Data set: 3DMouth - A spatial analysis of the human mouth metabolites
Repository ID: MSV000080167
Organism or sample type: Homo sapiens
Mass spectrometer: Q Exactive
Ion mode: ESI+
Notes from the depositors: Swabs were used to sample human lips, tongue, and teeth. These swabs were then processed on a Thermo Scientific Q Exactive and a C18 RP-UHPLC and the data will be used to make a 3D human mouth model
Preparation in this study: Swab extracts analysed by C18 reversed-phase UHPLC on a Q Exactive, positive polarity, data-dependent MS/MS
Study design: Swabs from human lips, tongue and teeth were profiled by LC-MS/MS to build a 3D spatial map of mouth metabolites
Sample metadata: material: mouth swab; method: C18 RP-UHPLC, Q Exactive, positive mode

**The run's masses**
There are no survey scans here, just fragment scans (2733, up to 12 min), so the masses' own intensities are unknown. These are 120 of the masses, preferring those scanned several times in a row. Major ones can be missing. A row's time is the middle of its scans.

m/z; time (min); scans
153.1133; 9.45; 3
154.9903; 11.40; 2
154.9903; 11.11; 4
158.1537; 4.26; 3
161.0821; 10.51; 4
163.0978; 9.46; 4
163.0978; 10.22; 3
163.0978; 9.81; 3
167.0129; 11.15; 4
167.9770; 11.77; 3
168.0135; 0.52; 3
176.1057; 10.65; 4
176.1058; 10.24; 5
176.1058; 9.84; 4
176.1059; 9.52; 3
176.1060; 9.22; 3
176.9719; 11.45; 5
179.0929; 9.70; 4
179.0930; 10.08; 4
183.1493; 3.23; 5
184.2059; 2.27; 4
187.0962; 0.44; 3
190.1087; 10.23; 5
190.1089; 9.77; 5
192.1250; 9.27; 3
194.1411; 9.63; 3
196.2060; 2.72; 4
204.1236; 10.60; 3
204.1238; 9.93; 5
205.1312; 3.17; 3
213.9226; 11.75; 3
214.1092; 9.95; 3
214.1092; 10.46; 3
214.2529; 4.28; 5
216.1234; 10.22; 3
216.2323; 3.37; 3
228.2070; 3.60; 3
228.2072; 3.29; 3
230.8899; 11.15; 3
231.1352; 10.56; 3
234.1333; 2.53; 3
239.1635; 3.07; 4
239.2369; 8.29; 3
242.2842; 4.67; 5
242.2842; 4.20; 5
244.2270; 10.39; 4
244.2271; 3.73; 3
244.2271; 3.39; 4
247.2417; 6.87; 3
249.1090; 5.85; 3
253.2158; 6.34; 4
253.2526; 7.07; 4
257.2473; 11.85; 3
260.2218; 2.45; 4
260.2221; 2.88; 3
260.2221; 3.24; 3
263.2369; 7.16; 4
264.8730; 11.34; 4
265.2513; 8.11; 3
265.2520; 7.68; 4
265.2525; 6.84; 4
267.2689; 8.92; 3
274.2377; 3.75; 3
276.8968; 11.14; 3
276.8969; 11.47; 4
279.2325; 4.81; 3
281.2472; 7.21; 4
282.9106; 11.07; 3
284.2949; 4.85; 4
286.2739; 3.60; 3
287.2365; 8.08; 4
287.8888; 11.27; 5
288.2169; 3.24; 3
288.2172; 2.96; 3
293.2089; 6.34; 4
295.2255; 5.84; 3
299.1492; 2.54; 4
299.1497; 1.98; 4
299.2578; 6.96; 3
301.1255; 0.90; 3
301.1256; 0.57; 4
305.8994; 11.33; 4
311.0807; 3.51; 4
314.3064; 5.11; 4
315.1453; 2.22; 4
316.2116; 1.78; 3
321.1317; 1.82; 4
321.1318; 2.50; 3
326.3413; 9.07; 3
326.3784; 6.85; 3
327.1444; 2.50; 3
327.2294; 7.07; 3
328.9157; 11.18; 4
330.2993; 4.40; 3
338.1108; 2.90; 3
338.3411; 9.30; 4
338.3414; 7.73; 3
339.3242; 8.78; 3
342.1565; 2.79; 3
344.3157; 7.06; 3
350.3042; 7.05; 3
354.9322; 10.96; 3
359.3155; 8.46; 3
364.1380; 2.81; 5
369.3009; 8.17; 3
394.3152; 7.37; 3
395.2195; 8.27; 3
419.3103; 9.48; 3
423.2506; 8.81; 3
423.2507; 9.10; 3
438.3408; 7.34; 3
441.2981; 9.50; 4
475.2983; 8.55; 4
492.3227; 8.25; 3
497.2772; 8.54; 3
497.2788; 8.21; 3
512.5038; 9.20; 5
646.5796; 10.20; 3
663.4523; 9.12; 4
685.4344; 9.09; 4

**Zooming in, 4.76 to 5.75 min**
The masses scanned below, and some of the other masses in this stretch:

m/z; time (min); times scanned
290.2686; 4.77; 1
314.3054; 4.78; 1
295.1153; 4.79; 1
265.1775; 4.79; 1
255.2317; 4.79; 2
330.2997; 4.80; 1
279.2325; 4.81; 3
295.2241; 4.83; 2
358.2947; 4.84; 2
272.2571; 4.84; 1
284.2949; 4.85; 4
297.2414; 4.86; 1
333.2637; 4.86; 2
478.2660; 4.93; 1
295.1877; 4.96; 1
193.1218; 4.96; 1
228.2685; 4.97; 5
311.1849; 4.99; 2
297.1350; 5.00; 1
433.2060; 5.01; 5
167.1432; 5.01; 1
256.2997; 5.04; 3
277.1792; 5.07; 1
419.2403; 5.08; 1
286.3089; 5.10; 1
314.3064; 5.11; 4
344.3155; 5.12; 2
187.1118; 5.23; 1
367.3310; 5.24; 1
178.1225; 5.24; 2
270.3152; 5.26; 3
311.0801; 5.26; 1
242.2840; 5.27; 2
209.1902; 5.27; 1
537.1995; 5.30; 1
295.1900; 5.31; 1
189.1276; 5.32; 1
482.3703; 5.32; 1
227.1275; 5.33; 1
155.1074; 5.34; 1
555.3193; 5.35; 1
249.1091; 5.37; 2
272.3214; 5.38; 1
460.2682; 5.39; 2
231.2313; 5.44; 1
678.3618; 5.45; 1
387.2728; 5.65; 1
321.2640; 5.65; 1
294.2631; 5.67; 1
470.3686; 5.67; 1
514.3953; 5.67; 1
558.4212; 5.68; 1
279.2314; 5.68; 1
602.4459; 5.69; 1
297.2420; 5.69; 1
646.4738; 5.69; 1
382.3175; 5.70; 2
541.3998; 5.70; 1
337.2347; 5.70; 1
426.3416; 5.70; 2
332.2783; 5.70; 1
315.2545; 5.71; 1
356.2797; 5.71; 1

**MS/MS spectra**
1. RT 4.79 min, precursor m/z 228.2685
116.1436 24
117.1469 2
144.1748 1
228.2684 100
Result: Ion formula C15H34N+; adduct and structure open. Estimated probability 1.00. Likely class: Organonitrogen compounds.
Peaks: 116.1436 C7H18N+; 228.2684 C15H34N+ precursor

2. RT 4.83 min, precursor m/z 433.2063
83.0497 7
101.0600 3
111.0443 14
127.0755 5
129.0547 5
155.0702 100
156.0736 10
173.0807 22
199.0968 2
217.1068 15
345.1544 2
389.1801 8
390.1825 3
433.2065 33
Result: [M+H]+ of C20H32O10; best candidate, uncertain: 1,4,7,14,17,20-hexaoxacyclohexacosane-8,13,21,26-tetrone, O=C1CCCCC(=O)OCCOCCOC(=O)CCCCC(=O)OCCOCCO1. Estimated probability 0.67. Likely class: Carboxylic acids and derivatives.
Ranked candidates for C20H32O10 [M+H]+: 1,4,7,14,17,20-hexaoxacyclohexacosane-8,13,21,26-tetrone, O=C1CCCCC(=O)OCCOCCOC(=O)CCCCC(=O)OCCOCCO1, p=67%; none of these, p=33%
Peaks: 83.0497 C5H7O+; 111.0443 C6H7O2+; 127.0755 C7H11O2+; 129.0547 C6H9O3+; 155.0702 C8H11O3+; 173.0807 C8H13O4+; 217.1068 C10H17O5+; 389.1801 C18H29O9+ (loss of C2H4O); 433.2065 C20H33O10+ precursor

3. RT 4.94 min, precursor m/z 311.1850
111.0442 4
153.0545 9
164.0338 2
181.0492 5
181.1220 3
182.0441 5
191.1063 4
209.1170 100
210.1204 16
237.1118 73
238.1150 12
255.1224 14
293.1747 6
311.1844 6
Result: Ion C17H27O5+, likely [M+H]+ of C17H26O5; structure open. Estimated probability 0.86.
Peaks: 111.0442 C6H7O2+; 153.0545 C8H9O3+; 181.0492 C9H9O4+; 209.1170 C12H17O3+; 237.1118 C13H17O4+ (loss of C4H10O); 255.1224 C13H19O5+ (loss of C4H8); 293.1747 C17H25O4+ (loss of H2O); 311.1844 C17H27O5+ precursor

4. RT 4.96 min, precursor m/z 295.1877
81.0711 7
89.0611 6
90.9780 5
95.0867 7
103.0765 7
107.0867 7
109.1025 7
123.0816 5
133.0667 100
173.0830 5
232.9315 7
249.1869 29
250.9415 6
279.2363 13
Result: Ion formula probably C17H27O4+. This ion alone may not settle the call. Estimated probability 0.60.
Peaks: 81.0711 C6H9+; 95.0867 C7H11+; 103.0765 C5H11O2+; 107.0867 C8H11+; 109.1025 C8H13+; 123.0816 C8H11O+; 133.0667 C9H9O+; 173.0830 C8H13O4+; 249.1869 C16H25O2+ (loss of CH2O2)

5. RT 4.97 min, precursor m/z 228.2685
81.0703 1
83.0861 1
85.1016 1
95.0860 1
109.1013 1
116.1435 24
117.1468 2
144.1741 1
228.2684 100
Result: Ion formula C15H34N+; adduct and structure open. Estimated probability 0.98. Likely class: Organonitrogen compounds.
Peaks: 116.1435 C7H18N+; 228.2684 C15H34N+ precursor

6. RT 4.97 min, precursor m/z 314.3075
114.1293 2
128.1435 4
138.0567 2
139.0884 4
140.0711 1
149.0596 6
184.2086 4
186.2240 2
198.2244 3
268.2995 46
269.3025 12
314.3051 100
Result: Ion C19H40NO2+, likely [M+H]+ of C19H39NO2; structure open. Estimated probability 0.98.
Peaks: 128.1435 C8H18N+; 268.2995 C18H38N+ (loss of CH2O2); 314.3051 C19H40NO2+ precursor

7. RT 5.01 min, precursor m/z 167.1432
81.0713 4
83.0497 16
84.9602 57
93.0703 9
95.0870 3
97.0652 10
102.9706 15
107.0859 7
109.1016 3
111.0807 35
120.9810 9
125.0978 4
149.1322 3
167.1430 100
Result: Ion formula C11H19O+; adduct and structure open.

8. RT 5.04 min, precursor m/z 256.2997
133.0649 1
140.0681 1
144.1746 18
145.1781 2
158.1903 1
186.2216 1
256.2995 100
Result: Ion formula C17H38N+; adduct and structure open. Estimated probability 1.00. Likely class: Organonitrogen compounds.
Peaks: 144.1746 C9H22N+; 158.1903 C10H24N+ (loss of C7H14); 186.2216 C12H28N+ (loss of C5H10); 256.2995 C17H38N+ precursor

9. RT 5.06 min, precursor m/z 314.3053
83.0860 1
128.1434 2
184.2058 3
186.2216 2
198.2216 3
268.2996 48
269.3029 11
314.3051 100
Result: Ion C19H40NO2+, likely [M+H]+ of C19H39NO2; structure open. Estimated probability 0.99.
Peaks: 128.1434 C8H18N+; 184.2058 C12H26N+; 198.2216 C13H28N+; 268.2996 C18H38N+ (loss of CH2O2); 314.3051 C19H40NO2+ precursor

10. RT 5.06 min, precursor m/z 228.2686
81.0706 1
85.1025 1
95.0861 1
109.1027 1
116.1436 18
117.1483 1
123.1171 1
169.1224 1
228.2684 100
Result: Ion formula C15H34N+; adduct and structure open. Estimated probability 0.98. Likely class: Organonitrogen compounds.
Peaks: 116.1436 C7H18N+; 228.2684 C15H34N+ precursor

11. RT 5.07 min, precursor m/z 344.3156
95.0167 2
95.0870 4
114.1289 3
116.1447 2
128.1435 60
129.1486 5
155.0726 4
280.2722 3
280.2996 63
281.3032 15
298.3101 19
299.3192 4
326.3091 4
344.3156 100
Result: Ion C20H42NO3+, likely [M+H]+ of C20H41NO3; structure open. Estimated probability 0.99. Likely class: Carboxylic acids and derivatives.
Peaks: 95.0870 C7H11+; 128.1435 C8H18N+; 280.2996 C19H38N+ (loss of CH2O2 + H2O); 298.3101 C19H40NO+ (loss of CH2O2); 326.3091 C20H40NO2+ (loss of H2O); 344.3156 C20H42NO3+ precursor

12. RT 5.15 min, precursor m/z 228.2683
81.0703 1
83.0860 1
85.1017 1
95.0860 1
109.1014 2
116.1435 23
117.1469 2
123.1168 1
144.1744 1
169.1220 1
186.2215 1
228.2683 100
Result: Ion formula C15H34N+; adduct and structure open. Estimated probability 0.98. Likely class: Organonitrogen compounds.
Peaks: 116.1435 C7H18N+; 228.2683 C15H34N+ precursor

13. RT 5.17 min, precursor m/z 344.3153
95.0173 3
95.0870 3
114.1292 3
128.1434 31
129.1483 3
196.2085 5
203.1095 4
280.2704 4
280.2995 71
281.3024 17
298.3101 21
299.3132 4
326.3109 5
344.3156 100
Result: Ion C20H42NO3+, likely [M+H]+ of C20H41NO3; structure open. Estimated probability 0.99. Likely class: Carboxylic acids and derivatives.
Peaks: 95.0870 C7H11+; 114.1292 C7H16N+; 128.1434 C8H18N+; 196.2085 C13H26N+; 280.2995 C19H38N+ (loss of CH2O2 + H2O); 298.3101 C19H40NO+ (loss of CH2O2); 344.3156 C20H42NO3+ precursor

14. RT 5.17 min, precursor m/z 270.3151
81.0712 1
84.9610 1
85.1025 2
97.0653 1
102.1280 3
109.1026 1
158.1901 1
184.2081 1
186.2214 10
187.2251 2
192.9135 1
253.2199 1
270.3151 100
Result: Ion formula C18H40N+; adduct and structure open. Estimated probability 1.00. Likely class: Organonitrogen compounds.
Peaks: 85.1025 C6H13+; 102.1280 C6H16N+; 158.1901 C10H24N+; 184.2081 C12H26N+ (loss of C6H14); 186.2214 C12H28N+ (loss of C6H12); 270.3151 C18H40N+ precursor

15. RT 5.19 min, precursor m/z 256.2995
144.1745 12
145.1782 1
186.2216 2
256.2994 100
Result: Ion formula C17H38N+; adduct and structure open. Estimated probability 1.00. Likely class: Organonitrogen compounds.
Peaks: 144.1745 C9H22N+; 186.2216 C12H28N+ (loss of C5H10); 256.2994 C17H38N+ precursor

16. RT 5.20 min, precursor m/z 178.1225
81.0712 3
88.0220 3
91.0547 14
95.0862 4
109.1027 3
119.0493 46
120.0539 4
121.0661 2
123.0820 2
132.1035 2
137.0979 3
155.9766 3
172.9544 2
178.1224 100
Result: Ion formula C11H16NO+; adduct and structure open. Estimated probability 1.00.
Peaks: 81.0712 C6H9+ (loss of C5H7NO); 91.0547 C7H7+ (loss of C4H9NO); 95.0862 C7H11+ (loss of C4H5NO); 109.1027 C8H13+ (loss of C3H3NO); 119.0493 C8H7O+ (loss of C3H9N); 121.0661 C8H9O+ (loss of C3H7N); 123.0820 C8H11O+ (loss of C3H5N); 137.0979 C9H13O+ (loss of C2H3N); 178.1224 C11H16NO+ precursor

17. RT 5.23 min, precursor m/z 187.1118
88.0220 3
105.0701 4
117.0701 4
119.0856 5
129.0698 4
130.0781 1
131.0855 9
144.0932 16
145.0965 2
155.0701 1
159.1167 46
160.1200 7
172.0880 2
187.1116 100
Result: Ion formula C13H15O+; adduct and structure open. Estimated probability 0.99.
Peaks: 105.0701 C8H9+ (loss of C5H6O); 117.0701 C9H9+ (loss of C4H6O); 119.0856 C9H11+ (loss of C4H4O); 129.0698 C10H9+ (loss of C3H6O); 131.0855 C10H11+ (loss of C3H4O); 159.1167 C12H15+ (loss of CO); 187.1116 C13H15O+ precursor

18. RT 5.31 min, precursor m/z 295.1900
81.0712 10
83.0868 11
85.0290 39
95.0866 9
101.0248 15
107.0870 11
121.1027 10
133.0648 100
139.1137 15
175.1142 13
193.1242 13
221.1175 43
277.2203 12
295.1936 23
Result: Ion formula C17H27O4+; adduct and structure open. Estimated probability 0.99.
Peaks: 81.0712 C6H9+; 83.0868 C6H11+; 85.0290 C4H5O2+; 95.0866 C7H11+; 101.0248 C4H5O3+; 107.0870 C8H11+; 121.1027 C9H13+; 133.0648 C9H9O+; 139.1137 C9H15O+; 193.1242 C12H17O2+; 221.1175 C13H17O3+ (loss of C4H10O); 295.1936 C17H27O4+ precursor

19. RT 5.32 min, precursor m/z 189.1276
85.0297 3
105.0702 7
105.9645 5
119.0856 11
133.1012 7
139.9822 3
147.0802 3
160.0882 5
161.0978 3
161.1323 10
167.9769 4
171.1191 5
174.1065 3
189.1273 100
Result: Ion formula C13H17O+; adduct and structure open. Estimated probability 0.99.
Peaks: 105.0702 C8H9+ (loss of C5H8O); 119.0856 C9H11+ (loss of C4H6O); 133.1012 C10H13+ (loss of C3H4O); 147.0802 C10H11O+ (loss of C3H6); 161.0978 C11H13O+ (loss of C2H4); 161.1323 C12H17+ (loss of CO); 189.1273 C13H17O+ precursor

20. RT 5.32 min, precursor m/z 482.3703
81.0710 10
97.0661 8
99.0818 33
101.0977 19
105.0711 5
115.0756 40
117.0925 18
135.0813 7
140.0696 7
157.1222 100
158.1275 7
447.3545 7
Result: Ion C24H52NO8+, likely [M+NH4]+ of C24H48O8; structure open. Estimated probability 0.85. Likely class: Organooxygen compounds.
Ranked candidates for C24H48O8 [M+NH4]+: C=CCOCC(C)OCC(C)OCC(C)OCC(C)OCC(C)OCC(C)OCC(C)O (in silico), p=18%; C=CCOC(C)COC(C)COC(C)COC(C)COC(C)COC(C)COC(C)CO (in silico), p=3%; none of these, p=79%
Peaks: 81.0710 C6H9+; 97.0661 C6H9O+; 99.0818 C6H11O+; 101.0977 C6H13O+; 105.0711 C8H9+; 115.0756 C6H11O2+; 117.0925 C6H13O2+; 135.0813 C9H11O+; 157.1222 C9H17O2+

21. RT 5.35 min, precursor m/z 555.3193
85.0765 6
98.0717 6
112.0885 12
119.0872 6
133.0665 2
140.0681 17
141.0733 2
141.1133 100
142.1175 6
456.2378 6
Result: Fragments with one fitting formula: 119.0872 C9H11+, 85.0765 C4H9N2+.

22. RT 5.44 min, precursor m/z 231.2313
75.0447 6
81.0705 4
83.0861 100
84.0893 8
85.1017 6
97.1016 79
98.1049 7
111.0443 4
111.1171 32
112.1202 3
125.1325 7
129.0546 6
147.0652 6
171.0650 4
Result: Ion C14H31O2+, likely [M+H]+ of C14H30O2; structure open. Estimated probability 0.98.
Peaks: 75.0447 C3H7O2+; 83.0861 C6H11+; 85.1017 C6H13+; 97.1016 C7H13+; 111.1171 C8H15+; 125.1325 C9H17+

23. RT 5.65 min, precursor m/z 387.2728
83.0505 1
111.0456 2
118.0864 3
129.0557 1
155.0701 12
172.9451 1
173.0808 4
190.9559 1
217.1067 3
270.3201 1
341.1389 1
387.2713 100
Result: Ion C19H40NaO6+, likely [M+Na]+ of C19H40O6; structure open. This ion alone may not settle the call. Estimated probability 0.93.
Peaks: 83.0505 C5H7O+; 111.0456 C6H7O2+; 129.0557 C6H9O3+; 155.0701 C8H11O3+; 173.0808 C8H13O4+; 217.1067 C8H18NaO5+; 387.2713 C19H40NaO6+ precursor

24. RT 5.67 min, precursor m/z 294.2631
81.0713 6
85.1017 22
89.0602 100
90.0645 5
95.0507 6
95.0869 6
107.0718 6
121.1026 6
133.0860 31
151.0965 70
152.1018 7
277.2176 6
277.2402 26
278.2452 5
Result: Ion C15H36NO4+, likely [M+NH4]+ of C15H32O4; structure open. Estimated probability 0.97. Likely class: Organooxygen compounds.
Ranked candidates for C15H32O4 [M+NH4]+: 2-[2-(2-nonoxyethoxy)ethoxy]ethanol, CCCCCCCCCOCCOCCOCCO, p=45%; 2-[2-[2-(7-methyloctoxy)ethoxy]ethoxy]ethanol, CC(C)CCCCCCOCCOCCOCCO, p=4%; none of these, p=51%
Peaks: 81.0713 C6H9+; 85.1017 C6H13+; 95.0507 C6H7O+; 95.0869 C7H11+; 107.0718 C4H11O3+; 121.1026 C9H13+; 151.0965 C6H15O4+; 277.2402 C15H33O4+ (loss of NH3)

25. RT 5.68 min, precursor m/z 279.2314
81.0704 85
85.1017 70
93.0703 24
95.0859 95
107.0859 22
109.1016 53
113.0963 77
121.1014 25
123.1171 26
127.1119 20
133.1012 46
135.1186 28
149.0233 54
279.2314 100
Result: Ion formula C18H31O2+; adduct and structure open. Estimated probability 1.00.
Peaks: 81.0704 C6H9+; 85.1017 C6H13+; 93.0703 C7H9+; 95.0859 C7H11+; 107.0859 C8H11+; 109.1016 C8H13+; 113.0963 C7H13O+; 121.1014 C9H13+; 123.1171 C9H15+; 127.1119 C8H15O+; 133.1012 C10H13+; 135.1186 C10H15+; 279.2314 C18H31O2+ precursor

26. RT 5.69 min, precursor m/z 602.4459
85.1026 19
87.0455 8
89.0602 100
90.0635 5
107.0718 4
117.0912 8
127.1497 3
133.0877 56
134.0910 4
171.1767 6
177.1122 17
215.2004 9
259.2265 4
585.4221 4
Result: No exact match. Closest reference: Polidocanol, CCCCCCCCCCCCOCCOCCOCCOCCOCCOCCOCCOCCOCCO ([M+NH4]+ 600.4681), shifted by +1.9793 (+O -CH2). Likely C29H60O11, observed as [M+NH4]+. The link is tentative.
Peaks: 85.1026 C6H13+; 87.0455 C4H7O2+; 89.0602 C4H9O2+; 107.0718 C4H11O3+; 117.0912 C6H13O2+; 127.1497 C9H19+; 133.0877 C6H13O3+; 177.1122 C8H17O4+; 215.2004 C13H27O2+; 259.2265 C15H31O3+; 585.4221 C29H61O11+ (loss of NH3)

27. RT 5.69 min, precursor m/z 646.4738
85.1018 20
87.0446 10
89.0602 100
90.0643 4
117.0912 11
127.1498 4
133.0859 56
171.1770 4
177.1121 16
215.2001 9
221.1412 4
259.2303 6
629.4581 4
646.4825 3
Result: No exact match. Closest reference: Polidocanol, CCCCCCCCCCCCOCCOCCOCCOCCOCCOCCOCCOCCOCCO ([M+NH4]+ 600.4681), shifted by +46.0055 (+CH2O2). Formula C31H64O12, [M+NH4]+. The link is tentative.
Peaks: 85.1018 C6H13+; 87.0446 C4H7O2+; 89.0602 C4H9O2+; 117.0912 C6H13O2+; 127.1498 C9H19+; 133.0859 C6H13O3+; 177.1121 C8H17O4+; 215.2001 C13H27O2+; 646.4825 C31H68NO12+ precursor

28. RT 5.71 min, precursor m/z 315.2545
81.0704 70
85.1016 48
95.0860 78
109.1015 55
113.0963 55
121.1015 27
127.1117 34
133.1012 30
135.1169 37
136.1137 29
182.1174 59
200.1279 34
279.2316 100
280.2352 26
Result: Ion C18H35O4+, likely [M+H]+ of C18H34O4; structure open. Estimated probability 0.83.
Peaks: 81.0704 C6H9+; 85.1016 C6H13+; 95.0860 C7H11+; 109.1015 C8H13+; 113.0963 C7H13O+; 121.1015 C9H13+; 127.1117 C8H15O+; 133.1012 C10H13+; 135.1169 C10H15+; 279.2316 C18H31O2+ (loss of 2 H2O)

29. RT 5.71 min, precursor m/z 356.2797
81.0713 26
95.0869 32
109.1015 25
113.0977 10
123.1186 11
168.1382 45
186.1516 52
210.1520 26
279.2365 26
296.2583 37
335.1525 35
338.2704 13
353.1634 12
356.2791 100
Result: Ion formula C20H38NO4+; adduct and structure open. Estimated probability 0.98.
Peaks: 81.0713 C6H9+; 95.0869 C7H11+; 109.1015 C8H13+; 113.0977 C7H13O+; 123.1186 C9H15+; 168.1382 C10H18NO+; 296.2583 C18H34NO2+ (loss of C2H4O2); 338.2704 C20H36NO3+ (loss of H2O); 356.2791 C20H38NO4+ precursor

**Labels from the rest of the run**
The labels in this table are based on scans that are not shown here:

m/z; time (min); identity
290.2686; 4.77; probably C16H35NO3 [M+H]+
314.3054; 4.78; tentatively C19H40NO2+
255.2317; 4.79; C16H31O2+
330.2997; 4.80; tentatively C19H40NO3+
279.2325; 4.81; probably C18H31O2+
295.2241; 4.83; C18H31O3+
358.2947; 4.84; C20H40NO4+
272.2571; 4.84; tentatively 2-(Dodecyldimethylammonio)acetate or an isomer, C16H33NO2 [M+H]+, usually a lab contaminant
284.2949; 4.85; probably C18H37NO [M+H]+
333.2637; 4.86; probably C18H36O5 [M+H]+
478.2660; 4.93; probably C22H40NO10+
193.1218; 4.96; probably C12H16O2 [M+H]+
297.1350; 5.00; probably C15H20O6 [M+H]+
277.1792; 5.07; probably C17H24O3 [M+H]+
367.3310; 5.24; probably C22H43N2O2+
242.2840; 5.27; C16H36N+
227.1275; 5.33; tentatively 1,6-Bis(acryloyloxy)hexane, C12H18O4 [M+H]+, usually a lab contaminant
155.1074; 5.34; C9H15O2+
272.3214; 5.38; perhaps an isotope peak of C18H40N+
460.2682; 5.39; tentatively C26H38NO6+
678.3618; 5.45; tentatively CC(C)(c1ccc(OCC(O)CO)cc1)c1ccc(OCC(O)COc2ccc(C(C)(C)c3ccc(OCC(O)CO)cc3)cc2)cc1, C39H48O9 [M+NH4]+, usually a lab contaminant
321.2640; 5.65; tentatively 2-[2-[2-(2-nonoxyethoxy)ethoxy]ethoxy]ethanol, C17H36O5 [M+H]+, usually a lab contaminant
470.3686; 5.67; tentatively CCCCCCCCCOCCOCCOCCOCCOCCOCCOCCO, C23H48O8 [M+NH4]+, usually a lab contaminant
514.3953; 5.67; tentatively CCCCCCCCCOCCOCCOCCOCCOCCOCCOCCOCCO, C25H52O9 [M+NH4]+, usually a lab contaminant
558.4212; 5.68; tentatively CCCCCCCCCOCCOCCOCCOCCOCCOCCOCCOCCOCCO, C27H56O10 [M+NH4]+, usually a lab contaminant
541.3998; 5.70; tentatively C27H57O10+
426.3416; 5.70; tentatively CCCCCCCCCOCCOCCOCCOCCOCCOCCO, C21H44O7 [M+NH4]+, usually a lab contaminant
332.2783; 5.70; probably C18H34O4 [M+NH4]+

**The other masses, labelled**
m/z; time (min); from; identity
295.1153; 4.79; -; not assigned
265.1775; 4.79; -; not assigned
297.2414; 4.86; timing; probably [M+H-2H2O]+ of the molecule that gives 333.2637 (C18H36O5)
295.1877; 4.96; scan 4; tentatively C17H27O4+
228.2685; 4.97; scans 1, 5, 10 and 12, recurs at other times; C15H34N+ (perhaps background, or a peak's tail)
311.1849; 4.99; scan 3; probably C17H26O5 [M+H]+
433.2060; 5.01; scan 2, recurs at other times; tentatively 1,4,7,14,17,20-hexaoxacyclohexacosane-8,13,21,26-tetrone, C20H32O10 [M+H]+, usually a lab contaminant (perhaps background, or a peak's tail)
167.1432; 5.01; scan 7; probably C11H19O+
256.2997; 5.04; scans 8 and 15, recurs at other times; C17H38N+ (perhaps background, or a peak's tail)
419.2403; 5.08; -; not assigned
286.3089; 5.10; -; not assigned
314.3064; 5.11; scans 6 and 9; probably C19H39NO2 [M+H]+
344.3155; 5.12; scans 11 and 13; probably C20H41NO3 [M+H]+
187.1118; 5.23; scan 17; C13H15O+
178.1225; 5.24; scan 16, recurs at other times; C11H16NO+ (perhaps background, or a peak's tail)
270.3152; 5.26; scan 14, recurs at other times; C18H40N+ (perhaps background, or a peak's tail)
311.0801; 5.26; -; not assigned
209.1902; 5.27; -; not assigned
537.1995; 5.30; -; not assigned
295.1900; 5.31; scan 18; C17H27O4+
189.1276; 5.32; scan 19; C13H17O+
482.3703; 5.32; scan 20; probably C24H48O8 [M+NH4]+
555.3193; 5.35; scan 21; not assigned
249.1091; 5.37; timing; probably [M+Na]+ of the molecule that gives 227.1275 (tentatively 1,6-Bis(acryloyloxy)hexane), usually a lab contaminant
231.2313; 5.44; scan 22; probably C14H30O2 [M+H]+
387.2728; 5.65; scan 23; probably C19H40O6 [M+Na]+
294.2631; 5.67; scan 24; probably C15H32O4 [M+NH4]+
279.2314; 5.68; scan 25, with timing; probably [M+H-2H2O]+ of the molecule that gives 315.2545 (C18H34O4)
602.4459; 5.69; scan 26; probably C29H60O11 [M+NH4]+, in a PEG-type series, so probably a contaminant
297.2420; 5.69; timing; probably [M+H-H2O]+ of the molecule that gives 315.2545 (C18H34O4)
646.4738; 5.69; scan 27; probably C31H64O12 [M+NH4]+, in a PEG-type series, so probably a contaminant
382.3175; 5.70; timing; probably [M+NH4]+ of the molecule that gives 387.2728 (C19H40O6)
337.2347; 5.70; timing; probably [M+Na]+ of the molecule that gives 315.2545 (C18H34O4)
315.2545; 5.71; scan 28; probably C18H34O4 [M+H]+
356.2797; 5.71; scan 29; C20H38NO4+

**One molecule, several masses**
- At 4.86 min, 2 masses probably come from one molecule, C18H36O5: 333.2637 [M+H]+ and 297.2414 [M+H-2H2O]+.
- At 5.33 min, 2 masses probably come from one molecule, tentatively 1,6-Bis(acryloyloxy)hexane (C12H18O4), usually a lab contaminant: 227.1275 [M+H]+ and 249.1091 [M+Na]+.
- At 5.65 min, 2 masses probably come from one molecule, C19H40O6: 387.2728 [M+Na]+ and 382.3175 [M+NH4]+.
- At 5.71 min, 4 masses probably come from one molecule, C18H34O4: 315.2545 [M+H]+, 337.2347 [M+Na]+, 297.2420 [M+H-H2O]+ and 279.2314 [M+H-2H2O]+.